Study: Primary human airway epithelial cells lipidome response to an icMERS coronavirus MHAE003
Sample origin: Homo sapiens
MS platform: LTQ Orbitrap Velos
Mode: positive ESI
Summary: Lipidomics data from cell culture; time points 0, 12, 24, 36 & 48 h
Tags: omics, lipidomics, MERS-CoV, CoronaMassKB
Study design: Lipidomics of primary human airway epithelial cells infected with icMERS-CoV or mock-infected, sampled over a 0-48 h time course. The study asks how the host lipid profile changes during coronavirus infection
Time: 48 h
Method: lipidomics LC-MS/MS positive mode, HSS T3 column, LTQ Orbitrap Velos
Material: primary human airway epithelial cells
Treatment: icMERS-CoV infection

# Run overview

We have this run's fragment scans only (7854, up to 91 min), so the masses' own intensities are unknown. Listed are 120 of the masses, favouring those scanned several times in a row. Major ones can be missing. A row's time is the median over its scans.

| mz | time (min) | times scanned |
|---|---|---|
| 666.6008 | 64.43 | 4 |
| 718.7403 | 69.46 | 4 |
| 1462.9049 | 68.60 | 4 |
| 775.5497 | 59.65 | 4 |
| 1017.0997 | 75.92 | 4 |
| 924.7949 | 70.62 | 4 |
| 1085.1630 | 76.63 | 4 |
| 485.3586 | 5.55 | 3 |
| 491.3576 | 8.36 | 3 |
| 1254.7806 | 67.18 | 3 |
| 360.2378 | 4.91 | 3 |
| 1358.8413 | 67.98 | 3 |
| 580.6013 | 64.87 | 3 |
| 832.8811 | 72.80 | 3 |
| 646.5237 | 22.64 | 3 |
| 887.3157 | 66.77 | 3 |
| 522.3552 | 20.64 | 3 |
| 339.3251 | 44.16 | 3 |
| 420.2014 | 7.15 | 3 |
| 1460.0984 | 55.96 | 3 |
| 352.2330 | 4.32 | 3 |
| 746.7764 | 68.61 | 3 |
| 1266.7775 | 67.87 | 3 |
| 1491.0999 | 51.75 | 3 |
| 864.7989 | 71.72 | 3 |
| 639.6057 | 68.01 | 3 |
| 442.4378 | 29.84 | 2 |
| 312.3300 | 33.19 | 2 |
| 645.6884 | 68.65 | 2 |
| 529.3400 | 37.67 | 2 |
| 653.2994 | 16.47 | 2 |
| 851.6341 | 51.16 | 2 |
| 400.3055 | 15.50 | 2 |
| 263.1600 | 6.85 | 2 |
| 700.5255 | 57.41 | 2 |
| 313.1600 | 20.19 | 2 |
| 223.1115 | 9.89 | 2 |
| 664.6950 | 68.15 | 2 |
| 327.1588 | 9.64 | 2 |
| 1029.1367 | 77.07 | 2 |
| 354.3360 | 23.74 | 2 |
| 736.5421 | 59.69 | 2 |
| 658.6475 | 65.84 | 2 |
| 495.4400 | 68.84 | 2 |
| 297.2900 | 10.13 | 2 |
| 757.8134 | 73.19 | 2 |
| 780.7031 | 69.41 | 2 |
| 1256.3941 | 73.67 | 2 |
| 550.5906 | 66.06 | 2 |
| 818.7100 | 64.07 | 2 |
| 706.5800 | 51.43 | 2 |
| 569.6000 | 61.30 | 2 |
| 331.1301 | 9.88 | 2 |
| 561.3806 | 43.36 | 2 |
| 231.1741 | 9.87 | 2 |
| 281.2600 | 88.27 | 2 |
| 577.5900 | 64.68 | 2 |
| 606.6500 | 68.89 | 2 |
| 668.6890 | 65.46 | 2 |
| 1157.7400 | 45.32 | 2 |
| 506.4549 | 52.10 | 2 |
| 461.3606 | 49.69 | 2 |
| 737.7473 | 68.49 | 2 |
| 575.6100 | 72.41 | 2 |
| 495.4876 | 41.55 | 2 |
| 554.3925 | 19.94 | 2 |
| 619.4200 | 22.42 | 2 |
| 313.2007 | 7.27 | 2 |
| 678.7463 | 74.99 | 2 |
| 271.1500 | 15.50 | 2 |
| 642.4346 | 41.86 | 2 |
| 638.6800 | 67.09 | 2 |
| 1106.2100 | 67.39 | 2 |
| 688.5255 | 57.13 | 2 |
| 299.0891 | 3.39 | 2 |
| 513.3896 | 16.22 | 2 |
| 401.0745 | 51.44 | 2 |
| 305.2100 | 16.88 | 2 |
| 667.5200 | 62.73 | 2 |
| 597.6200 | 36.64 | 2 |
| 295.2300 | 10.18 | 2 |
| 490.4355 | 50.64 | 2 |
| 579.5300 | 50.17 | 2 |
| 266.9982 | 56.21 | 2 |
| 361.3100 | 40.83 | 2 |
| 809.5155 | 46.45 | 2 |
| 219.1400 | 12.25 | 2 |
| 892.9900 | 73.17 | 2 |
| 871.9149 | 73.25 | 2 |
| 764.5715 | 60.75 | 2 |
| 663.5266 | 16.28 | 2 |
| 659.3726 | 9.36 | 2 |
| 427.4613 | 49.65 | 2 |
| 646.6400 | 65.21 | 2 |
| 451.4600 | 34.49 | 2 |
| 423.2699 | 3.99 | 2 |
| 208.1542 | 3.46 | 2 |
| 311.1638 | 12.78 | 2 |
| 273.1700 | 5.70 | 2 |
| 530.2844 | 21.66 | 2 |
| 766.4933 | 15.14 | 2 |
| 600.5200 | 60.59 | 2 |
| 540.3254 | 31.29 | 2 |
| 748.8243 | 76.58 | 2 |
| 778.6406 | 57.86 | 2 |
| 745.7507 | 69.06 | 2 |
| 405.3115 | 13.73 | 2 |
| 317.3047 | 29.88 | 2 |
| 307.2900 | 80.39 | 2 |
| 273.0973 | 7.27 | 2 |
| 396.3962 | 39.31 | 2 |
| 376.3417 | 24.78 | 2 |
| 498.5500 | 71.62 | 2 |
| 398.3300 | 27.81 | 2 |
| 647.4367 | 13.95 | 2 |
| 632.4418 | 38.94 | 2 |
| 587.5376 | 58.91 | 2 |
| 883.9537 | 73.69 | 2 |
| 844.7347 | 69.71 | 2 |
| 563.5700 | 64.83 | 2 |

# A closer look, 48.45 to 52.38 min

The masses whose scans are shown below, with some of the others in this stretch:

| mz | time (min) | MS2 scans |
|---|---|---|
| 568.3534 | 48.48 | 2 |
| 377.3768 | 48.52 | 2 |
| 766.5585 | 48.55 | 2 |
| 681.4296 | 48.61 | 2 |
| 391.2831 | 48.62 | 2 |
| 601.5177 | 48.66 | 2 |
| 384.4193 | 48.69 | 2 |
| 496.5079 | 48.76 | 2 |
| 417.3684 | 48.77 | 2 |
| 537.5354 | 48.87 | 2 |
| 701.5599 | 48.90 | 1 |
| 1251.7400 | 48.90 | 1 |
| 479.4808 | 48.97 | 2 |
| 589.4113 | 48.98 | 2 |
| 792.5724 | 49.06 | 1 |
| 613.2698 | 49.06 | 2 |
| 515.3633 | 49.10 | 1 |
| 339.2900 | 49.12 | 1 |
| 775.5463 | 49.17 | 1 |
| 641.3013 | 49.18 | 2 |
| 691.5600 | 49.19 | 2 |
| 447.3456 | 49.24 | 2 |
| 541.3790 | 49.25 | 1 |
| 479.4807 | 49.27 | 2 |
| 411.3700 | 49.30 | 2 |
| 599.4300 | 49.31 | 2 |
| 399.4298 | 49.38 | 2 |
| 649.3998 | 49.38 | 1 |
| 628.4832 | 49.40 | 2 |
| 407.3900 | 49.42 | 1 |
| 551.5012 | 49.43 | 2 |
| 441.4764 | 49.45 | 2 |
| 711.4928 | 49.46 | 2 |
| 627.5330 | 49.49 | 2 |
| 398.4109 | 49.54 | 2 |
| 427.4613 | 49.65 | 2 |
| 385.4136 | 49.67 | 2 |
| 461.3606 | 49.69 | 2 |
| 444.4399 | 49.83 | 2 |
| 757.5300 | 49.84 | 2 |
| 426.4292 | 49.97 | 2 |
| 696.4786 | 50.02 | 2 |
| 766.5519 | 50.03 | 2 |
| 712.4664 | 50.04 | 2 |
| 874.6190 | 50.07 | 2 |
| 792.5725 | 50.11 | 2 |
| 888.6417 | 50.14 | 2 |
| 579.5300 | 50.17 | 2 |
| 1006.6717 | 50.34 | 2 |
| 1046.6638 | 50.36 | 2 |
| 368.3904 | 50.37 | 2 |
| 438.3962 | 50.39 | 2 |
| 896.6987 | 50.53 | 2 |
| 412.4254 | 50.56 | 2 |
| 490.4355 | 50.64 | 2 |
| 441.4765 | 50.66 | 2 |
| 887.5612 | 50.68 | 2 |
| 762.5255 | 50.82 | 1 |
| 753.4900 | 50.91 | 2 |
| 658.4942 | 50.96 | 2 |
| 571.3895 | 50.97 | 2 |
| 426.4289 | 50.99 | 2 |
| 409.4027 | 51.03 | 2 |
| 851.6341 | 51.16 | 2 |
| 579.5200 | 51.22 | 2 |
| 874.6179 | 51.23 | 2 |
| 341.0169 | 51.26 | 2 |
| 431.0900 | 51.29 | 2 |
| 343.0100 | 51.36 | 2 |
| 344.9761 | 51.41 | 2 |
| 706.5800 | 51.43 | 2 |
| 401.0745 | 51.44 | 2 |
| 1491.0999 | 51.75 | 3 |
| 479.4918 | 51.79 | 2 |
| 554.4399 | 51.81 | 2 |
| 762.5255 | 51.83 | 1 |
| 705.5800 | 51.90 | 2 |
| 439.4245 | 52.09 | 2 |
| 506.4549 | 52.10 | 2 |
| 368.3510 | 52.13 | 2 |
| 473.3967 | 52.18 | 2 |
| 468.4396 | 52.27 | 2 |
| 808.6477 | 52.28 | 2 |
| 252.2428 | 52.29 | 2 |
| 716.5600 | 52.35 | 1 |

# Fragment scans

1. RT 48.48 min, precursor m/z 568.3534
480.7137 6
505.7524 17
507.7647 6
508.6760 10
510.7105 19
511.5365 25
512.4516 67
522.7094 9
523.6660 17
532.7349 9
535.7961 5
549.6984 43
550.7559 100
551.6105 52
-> Best ion formula, uncertain: C34H51NO4P+. This ion alone may not settle the call.

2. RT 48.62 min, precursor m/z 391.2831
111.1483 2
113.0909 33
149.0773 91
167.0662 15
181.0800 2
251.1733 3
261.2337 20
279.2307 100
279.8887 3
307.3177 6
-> Best ion formula, uncertain: C24H39O4+. A better scan would help confirm this. Much of the strong signal is not assigned to this ion.

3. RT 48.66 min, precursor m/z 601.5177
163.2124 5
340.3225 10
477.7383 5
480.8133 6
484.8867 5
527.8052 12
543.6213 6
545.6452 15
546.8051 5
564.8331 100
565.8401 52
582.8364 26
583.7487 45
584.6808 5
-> Best ion formula, uncertain: C39H69O4+. A better scan would help confirm this. Much of the strong signal is not assigned to this ion.

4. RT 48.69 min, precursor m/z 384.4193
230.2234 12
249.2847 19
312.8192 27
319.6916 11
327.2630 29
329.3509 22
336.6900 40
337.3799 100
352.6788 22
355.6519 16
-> Best ion formula, uncertain: C25H54NO+. Much of the strong signal is not assigned to this ion.

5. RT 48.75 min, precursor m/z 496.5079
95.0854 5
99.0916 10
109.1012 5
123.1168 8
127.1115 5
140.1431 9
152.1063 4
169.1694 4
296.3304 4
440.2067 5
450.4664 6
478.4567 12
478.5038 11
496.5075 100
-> Best ion formula, uncertain: C32H66NO2+. A better scan would help confirm this.

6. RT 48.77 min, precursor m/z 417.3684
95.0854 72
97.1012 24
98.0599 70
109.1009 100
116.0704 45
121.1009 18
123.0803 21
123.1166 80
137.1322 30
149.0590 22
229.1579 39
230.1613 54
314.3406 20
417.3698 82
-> Ranked ion formulas (unconfirmed): C23H49N2O4+, score 0.24. By mass alone: 137.1322 C10H17+, 123.1166 C9H15+, 121.1009 C9H13+, 116.0704 C5H10NO2+, 109.1009 C8H13+, 97.1012 C7H13+, 95.0854 C7H11+.

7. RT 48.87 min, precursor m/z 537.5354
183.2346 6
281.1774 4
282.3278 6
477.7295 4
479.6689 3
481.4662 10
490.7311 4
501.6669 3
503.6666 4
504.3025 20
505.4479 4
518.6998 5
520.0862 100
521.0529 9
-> Best ion formula, uncertain: C34H69N2O2+. A better scan would help confirm this.

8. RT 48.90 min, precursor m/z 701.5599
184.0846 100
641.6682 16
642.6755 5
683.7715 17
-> Probably SM 34:2;O2, C39H77N2O6P, as [M+H]+. A better scan would help confirm this. (p = 0.87)

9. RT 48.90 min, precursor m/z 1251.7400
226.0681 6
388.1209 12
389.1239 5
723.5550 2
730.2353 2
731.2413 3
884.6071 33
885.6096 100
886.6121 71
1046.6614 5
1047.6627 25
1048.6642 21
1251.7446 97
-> Best ion formula, uncertain: C60H110N2NaO23+. What was isolated is the M+2 isotope of that ion. (p = 0.60)

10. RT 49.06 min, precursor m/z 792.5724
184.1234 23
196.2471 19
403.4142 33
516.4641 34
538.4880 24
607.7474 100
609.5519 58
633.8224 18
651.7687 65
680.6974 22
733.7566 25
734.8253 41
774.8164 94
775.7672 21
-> Best ion formula, uncertain: C42H83NO10P+. Much of the strong signal is not assigned to this ion.

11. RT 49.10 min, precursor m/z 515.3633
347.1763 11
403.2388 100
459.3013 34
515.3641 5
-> [M+H]+ of C32H51O3P; a weak lead is Irgafos 38, CCOP(Oc1c(C)cc(C(C)(C)C)cc1C(C)(C)C)Oc1c(C)cc(C(C)(C)C)cc1C(C)(C)C or something close to it. (p = 0.52). Likely class: Benzene and substituted derivatives.
Assigned peaks:
  m/z 347.1763 C20H28O3P+
  m/z 403.2388 C24H36O3P+
  m/z 459.3013 C28H44O3P+ (loss of C4H8)
  m/z 515.3641 precursor
Candidates for C32H51O3P [M+H]+, with the chance of each:
  Irgafos 38, CCOP(Oc1c(C)cc(C(C)(C)C)cc1C(C)(C)C)Oc1c(C)cc(C(C)(C)C)cc1C(C)(C)C 0.21
  CCCCOP(Oc1ccc(C(C)(C)C)cc1C(C)(C)C)Oc1ccc(C(C)(C)C)cc1C(C)(C)C (in silico) 0.07
  tert-butyl bis(2,4-ditert-butylphenyl) phosphite, CC(C)(C)OP(Oc1ccc(C(C)(C)C)cc1C(C)(C)C)Oc1ccc(C(C)(C)C)cc1C(C)(C)C 0.07
  not listed 0.65

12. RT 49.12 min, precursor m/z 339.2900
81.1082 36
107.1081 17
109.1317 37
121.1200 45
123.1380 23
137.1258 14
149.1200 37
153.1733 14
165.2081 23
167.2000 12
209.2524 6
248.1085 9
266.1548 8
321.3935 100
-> Best ion formula, uncertain: C21H39O3+. A better scan would help confirm this. Much of the strong signal is not assigned to this ion.

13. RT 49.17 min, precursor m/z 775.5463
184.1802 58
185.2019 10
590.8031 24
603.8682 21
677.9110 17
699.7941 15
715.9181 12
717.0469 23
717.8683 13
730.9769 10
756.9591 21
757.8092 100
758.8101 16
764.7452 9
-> Best ion formula, uncertain: C42H80O10P+. A better scan would help confirm this. Much of the strong signal is not assigned to this ion.

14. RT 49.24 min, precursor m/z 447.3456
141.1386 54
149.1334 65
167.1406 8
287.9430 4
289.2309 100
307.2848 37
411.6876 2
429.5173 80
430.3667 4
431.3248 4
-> Best ion formula, uncertain: C28H47O4+. A better scan would help confirm this. Much of the strong signal is not assigned to this ion.

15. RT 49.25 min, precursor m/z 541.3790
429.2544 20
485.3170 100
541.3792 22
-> Best ion formula, uncertain: C34H54O3P+. (p = 0.52).
Assigned peaks:
  m/z 429.2544 C26H38O3P+
  m/z 485.3170 C30H46O3P+ (loss of C4H8)
  m/z 541.3792 precursor

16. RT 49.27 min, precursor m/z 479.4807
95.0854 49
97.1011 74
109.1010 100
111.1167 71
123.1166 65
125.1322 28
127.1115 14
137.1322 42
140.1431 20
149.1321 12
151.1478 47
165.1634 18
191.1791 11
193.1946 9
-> A weak lead: FA 32:1, C32H62O2, [M+H]+. A better scan would help confirm this. (p = 0.60).
Assigned peaks:
  m/z 95.0854 C7H11+
  m/z 97.1011 C7H13+
  m/z 109.1010 C8H13+
  m/z 111.1167 C8H15+
  m/z 123.1166 C9H15+
  m/z 125.1322 C9H17+
  m/z 127.1115 C8H15O+
  m/z 137.1322 C10H17+
  m/z 149.1321 C11H17+
  m/z 151.1478 C11H19+
  m/z 165.1634 C12H21+
  m/z 191.1791 C14H23+
  m/z 193.1946 C14H25+

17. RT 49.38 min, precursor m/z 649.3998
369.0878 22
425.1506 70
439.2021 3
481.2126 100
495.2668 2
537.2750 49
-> Ranked ion formulas (unconfirmed): C40H58O5P+, score 0.19.

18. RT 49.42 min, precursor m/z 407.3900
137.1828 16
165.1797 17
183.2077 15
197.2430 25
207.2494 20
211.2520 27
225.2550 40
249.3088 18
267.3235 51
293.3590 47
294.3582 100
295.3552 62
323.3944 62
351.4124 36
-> Best ion formula, uncertain: C27H51O2+. A better scan would help confirm this. Much of the strong signal is not assigned to this ion.

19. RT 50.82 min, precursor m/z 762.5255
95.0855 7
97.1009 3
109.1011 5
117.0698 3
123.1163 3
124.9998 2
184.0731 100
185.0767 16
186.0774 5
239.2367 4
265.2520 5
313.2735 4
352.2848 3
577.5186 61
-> phosphatidylserine; PS 34:1; C40H76NO10P; [M+H]+.
Assigned peaks:
  m/z 95.0855 C7H11+
  m/z 109.1011 C8H13+
  m/z 239.2367 C16H31O+
  m/z 265.2520 C18H33O+
  m/z 577.5186 C37H69O4+

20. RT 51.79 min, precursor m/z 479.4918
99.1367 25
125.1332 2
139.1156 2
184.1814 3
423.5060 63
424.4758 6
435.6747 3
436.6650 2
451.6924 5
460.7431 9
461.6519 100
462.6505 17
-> Composition C31H63N2O+; not identified further. A better scan would help confirm this. Much of the strong signal is not assigned to this ion.

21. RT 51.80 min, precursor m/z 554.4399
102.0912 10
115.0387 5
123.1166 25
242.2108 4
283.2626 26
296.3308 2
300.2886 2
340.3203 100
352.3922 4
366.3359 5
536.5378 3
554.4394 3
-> Composition C32H60NO6+; not identified further. (p = 0.96). Likely class: Fatty Acyls.
Assigned peaks:
  m/z 102.0912 C5H12NO+
  m/z 115.0387 C5H7O3+
  m/z 123.1166 C9H15+
  m/z 242.2108 C14H28NO2+
  m/z 283.2626 C18H35O2+
  m/z 340.3203 C21H42NO2+
  m/z 352.3922 C24H50N+
  m/z 366.3359 C23H44NO2+
  m/z 554.4394 precursor

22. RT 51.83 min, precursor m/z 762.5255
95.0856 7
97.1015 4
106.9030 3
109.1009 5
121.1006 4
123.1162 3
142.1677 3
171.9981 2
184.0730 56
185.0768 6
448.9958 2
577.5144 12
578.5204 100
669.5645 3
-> Ion C40H77NO10P+, likely [M+H]+ of C40H76NO10P; structure open. (p = 0.94). Likely class: Glycerophospholipids.
Assigned peaks:
  m/z 95.0856 C7H11+
  m/z 97.1015 C7H13+
  m/z 109.1009 C8H13+
  m/z 121.1006 C9H13+
  m/z 184.0730 C5H15NO4P+
  m/z 577.5144 C37H69O4+

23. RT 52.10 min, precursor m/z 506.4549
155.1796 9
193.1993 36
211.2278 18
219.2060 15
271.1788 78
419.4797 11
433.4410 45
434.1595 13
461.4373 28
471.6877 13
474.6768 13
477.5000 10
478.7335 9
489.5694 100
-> Composition C32H60NO3+; not identified further. A better scan would help confirm this.

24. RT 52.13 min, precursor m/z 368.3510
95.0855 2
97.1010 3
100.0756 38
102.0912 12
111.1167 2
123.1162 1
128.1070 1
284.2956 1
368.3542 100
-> Ion C23H46NO2+, likely [M+H]+ of C23H45NO2; structure open. (p = 0.76).
Assigned peaks:
  m/z 95.0855 C7H11+
  m/z 97.1010 C7H13+
  m/z 100.0756 C5H10NO+
  m/z 102.0912 C5H12NO+
  m/z 111.1167 C8H15+
  m/z 368.3542 precursor

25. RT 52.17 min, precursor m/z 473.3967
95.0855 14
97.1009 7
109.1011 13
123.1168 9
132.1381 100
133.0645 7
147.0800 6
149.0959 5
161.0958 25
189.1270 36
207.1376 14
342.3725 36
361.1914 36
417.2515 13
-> Best ion formula, uncertain: C31H53O3+. Much of the strong signal is not assigned to this ion.

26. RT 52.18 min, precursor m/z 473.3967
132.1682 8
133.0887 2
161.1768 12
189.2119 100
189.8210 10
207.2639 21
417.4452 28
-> Best ion formula, uncertain: C29H54NaO3+. This ion alone may not settle the call. Much of the strong signal is not assigned to this ion.

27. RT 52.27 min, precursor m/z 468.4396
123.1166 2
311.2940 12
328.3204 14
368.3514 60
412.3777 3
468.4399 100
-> Likely CCCCCCCCCCCCCCCCCC(=O)OCCN1C(C)(C)CC(O)CC1(C)C or a close isomer (C29H57NO3, [M+H]+). (p = 0.74).
Assigned peaks:
  m/z 311.2940 C20H39O2+
  m/z 328.3204 C20H42NO2+
  m/z 368.3514 C23H46NO2+
  m/z 412.3777 C25H50NO3+ (loss of C4H8)
  m/z 468.4399 precursor

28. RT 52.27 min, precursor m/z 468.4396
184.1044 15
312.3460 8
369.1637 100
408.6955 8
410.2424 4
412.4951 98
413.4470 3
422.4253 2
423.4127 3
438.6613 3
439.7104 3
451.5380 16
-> Composition C29H58NO3+; not identified further. A better scan would help confirm this. Much of the strong signal is not assigned to this ion.

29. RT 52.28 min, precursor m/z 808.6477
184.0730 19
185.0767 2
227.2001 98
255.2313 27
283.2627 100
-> Likely CCCCCCCCCCCCCCCC(=O)OCCOCCOCCOCCOCCOCCOCCOCCOC(=O)CCCCCCCCCCC or a close isomer (C44H86O11, [M+NH4]+). (p = 0.79). Likely class: Glycerolipids.
Assigned peaks:
  m/z 227.2001 C14H27O2+
  m/z 255.2313 C16H31O2+
  m/z 283.2627 C18H35O2+

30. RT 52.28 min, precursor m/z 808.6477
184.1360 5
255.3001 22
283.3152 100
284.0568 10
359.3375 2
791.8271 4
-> Composition C44H90NO11+; not identified further. A better scan would help confirm this. Much of the strong signal is not assigned to this ion.

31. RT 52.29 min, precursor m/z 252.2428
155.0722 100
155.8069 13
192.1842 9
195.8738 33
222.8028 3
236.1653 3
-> Composition C15H30N3+; not identified further. A better scan would help confirm this. Much of the strong signal is not assigned to this ion.

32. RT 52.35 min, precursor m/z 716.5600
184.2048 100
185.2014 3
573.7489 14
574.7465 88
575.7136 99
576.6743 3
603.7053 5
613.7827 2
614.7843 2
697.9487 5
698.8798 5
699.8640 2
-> Best ion formula, uncertain: C40H79NO7P+. A better scan would help confirm this. Much of the strong signal is not assigned to this ion.

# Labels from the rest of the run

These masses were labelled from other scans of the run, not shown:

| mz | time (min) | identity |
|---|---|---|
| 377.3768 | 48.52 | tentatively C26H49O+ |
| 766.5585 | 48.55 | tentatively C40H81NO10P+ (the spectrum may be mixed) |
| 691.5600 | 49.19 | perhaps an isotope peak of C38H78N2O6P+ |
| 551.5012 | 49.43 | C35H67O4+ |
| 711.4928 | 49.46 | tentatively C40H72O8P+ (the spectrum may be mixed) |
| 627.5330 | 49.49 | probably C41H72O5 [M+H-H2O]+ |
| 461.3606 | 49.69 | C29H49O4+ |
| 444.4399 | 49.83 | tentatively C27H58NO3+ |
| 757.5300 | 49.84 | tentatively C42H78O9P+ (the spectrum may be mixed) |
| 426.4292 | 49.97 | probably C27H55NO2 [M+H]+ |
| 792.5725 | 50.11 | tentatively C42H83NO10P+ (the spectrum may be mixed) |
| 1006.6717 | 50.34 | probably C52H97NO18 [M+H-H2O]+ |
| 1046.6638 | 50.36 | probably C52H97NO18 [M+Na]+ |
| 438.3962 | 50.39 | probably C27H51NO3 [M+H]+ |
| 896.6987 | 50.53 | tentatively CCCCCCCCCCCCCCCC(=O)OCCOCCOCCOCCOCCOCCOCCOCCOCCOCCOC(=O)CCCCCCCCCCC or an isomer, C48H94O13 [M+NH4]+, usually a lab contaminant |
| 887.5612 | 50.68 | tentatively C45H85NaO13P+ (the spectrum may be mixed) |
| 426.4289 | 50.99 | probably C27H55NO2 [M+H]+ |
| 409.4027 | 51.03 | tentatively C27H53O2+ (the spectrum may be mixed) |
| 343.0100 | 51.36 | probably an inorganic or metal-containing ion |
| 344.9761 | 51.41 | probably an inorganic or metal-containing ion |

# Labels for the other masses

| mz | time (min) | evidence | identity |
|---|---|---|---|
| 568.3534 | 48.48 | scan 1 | tentatively C34H51NO4P+ |
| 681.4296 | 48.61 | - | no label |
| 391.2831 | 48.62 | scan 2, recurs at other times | tentatively C24H39O4+ (the spectrum may be mixed) (perhaps background, or a peak's tail) |
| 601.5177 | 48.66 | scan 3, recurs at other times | tentatively C39H69O4+ (the spectrum may be mixed) (perhaps background, or a peak's tail) |
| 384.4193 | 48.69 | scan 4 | tentatively C25H54NO+ (the spectrum may be mixed) |
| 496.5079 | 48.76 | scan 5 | tentatively C32H66NO2+ |
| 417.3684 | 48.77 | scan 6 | no label |
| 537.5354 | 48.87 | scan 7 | tentatively C34H69N2O2+ |
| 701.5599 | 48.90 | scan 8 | likely SM 34:2;O2, C39H77N2O6P [M+H]+ |
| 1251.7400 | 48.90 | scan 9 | perhaps an isotope peak of C60H110N2NaO23+ |
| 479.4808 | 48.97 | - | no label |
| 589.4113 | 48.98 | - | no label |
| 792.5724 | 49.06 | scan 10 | tentatively C42H83NO10P+ (the spectrum may be mixed) |
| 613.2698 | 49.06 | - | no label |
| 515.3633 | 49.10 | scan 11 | tentatively Irgafos 38 or an isomer, C32H51O3P [M+H]+, usually a lab contaminant |
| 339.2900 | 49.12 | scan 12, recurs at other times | tentatively C21H39O3+ (the spectrum may be mixed) (perhaps background, or a peak's tail) |
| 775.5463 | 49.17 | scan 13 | tentatively C42H80O10P+ (the spectrum may be mixed) |
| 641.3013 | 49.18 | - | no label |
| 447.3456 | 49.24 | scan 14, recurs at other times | tentatively C28H47O4+ (the spectrum may be mixed) (perhaps background, or a peak's tail) |
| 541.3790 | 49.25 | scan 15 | tentatively C34H54O3P+ |
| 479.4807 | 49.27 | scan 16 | tentatively FA 32:1, C32H62O2 [M+H]+ |
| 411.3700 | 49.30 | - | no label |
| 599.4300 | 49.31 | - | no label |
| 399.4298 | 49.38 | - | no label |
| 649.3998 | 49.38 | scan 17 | no label |
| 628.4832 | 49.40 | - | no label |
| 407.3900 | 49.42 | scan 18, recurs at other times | tentatively C27H51O2+ (the spectrum may be mixed) (perhaps background, or a peak's tail) |
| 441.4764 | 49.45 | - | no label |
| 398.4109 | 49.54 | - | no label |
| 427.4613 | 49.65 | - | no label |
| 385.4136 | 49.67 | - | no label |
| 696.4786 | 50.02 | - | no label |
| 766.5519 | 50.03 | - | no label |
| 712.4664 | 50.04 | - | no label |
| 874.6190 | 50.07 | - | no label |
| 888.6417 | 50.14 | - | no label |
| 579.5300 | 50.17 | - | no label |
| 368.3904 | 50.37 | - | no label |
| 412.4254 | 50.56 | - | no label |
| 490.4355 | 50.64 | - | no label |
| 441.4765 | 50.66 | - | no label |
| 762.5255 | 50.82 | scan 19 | PS 34:1, C40H76NO10P [M+H]+ |
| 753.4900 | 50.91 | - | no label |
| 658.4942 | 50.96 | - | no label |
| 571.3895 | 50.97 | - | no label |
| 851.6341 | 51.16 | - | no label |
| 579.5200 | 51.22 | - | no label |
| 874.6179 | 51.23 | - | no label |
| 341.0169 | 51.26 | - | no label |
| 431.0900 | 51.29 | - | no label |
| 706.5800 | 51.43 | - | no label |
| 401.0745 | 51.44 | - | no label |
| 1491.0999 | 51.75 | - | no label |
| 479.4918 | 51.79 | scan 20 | probably C31H63N2O+ (the spectrum may be mixed) |
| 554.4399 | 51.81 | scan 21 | C32H60NO6+ |
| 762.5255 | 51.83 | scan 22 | probably C40H76NO10P [M+H]+ |
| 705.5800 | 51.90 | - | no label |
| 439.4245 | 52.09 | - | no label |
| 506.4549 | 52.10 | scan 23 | probably C32H60NO3+ |
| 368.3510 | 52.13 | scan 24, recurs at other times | probably C23H45NO2 [M+H]+ (perhaps background, or a peak's tail) |
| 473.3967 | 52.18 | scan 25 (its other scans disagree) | tentatively C31H53O3+ (the spectrum may be mixed) |
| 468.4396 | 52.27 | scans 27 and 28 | likely CCCCCCCCCCCCCCCCCC(=O)OCCN1C(C)(C)CC(O)CC1(C)C or an isomer, C29H57NO3 [M+H]+, usually a lab contaminant |
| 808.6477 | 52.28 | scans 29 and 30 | likely CCCCCCCCCCCCCCCC(=O)OCCOCCOCCOCCOCCOCCOCCOCCOC(=O)CCCCCCCCCCC or an isomer, C44H86O11 [M+NH4]+, usually a lab contaminant |
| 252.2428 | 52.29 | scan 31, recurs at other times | probably C15H30N3+ (the spectrum may be mixed) (perhaps background, or a peak's tail) |
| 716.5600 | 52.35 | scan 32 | tentatively C40H79NO7P+ (the spectrum may be mixed) |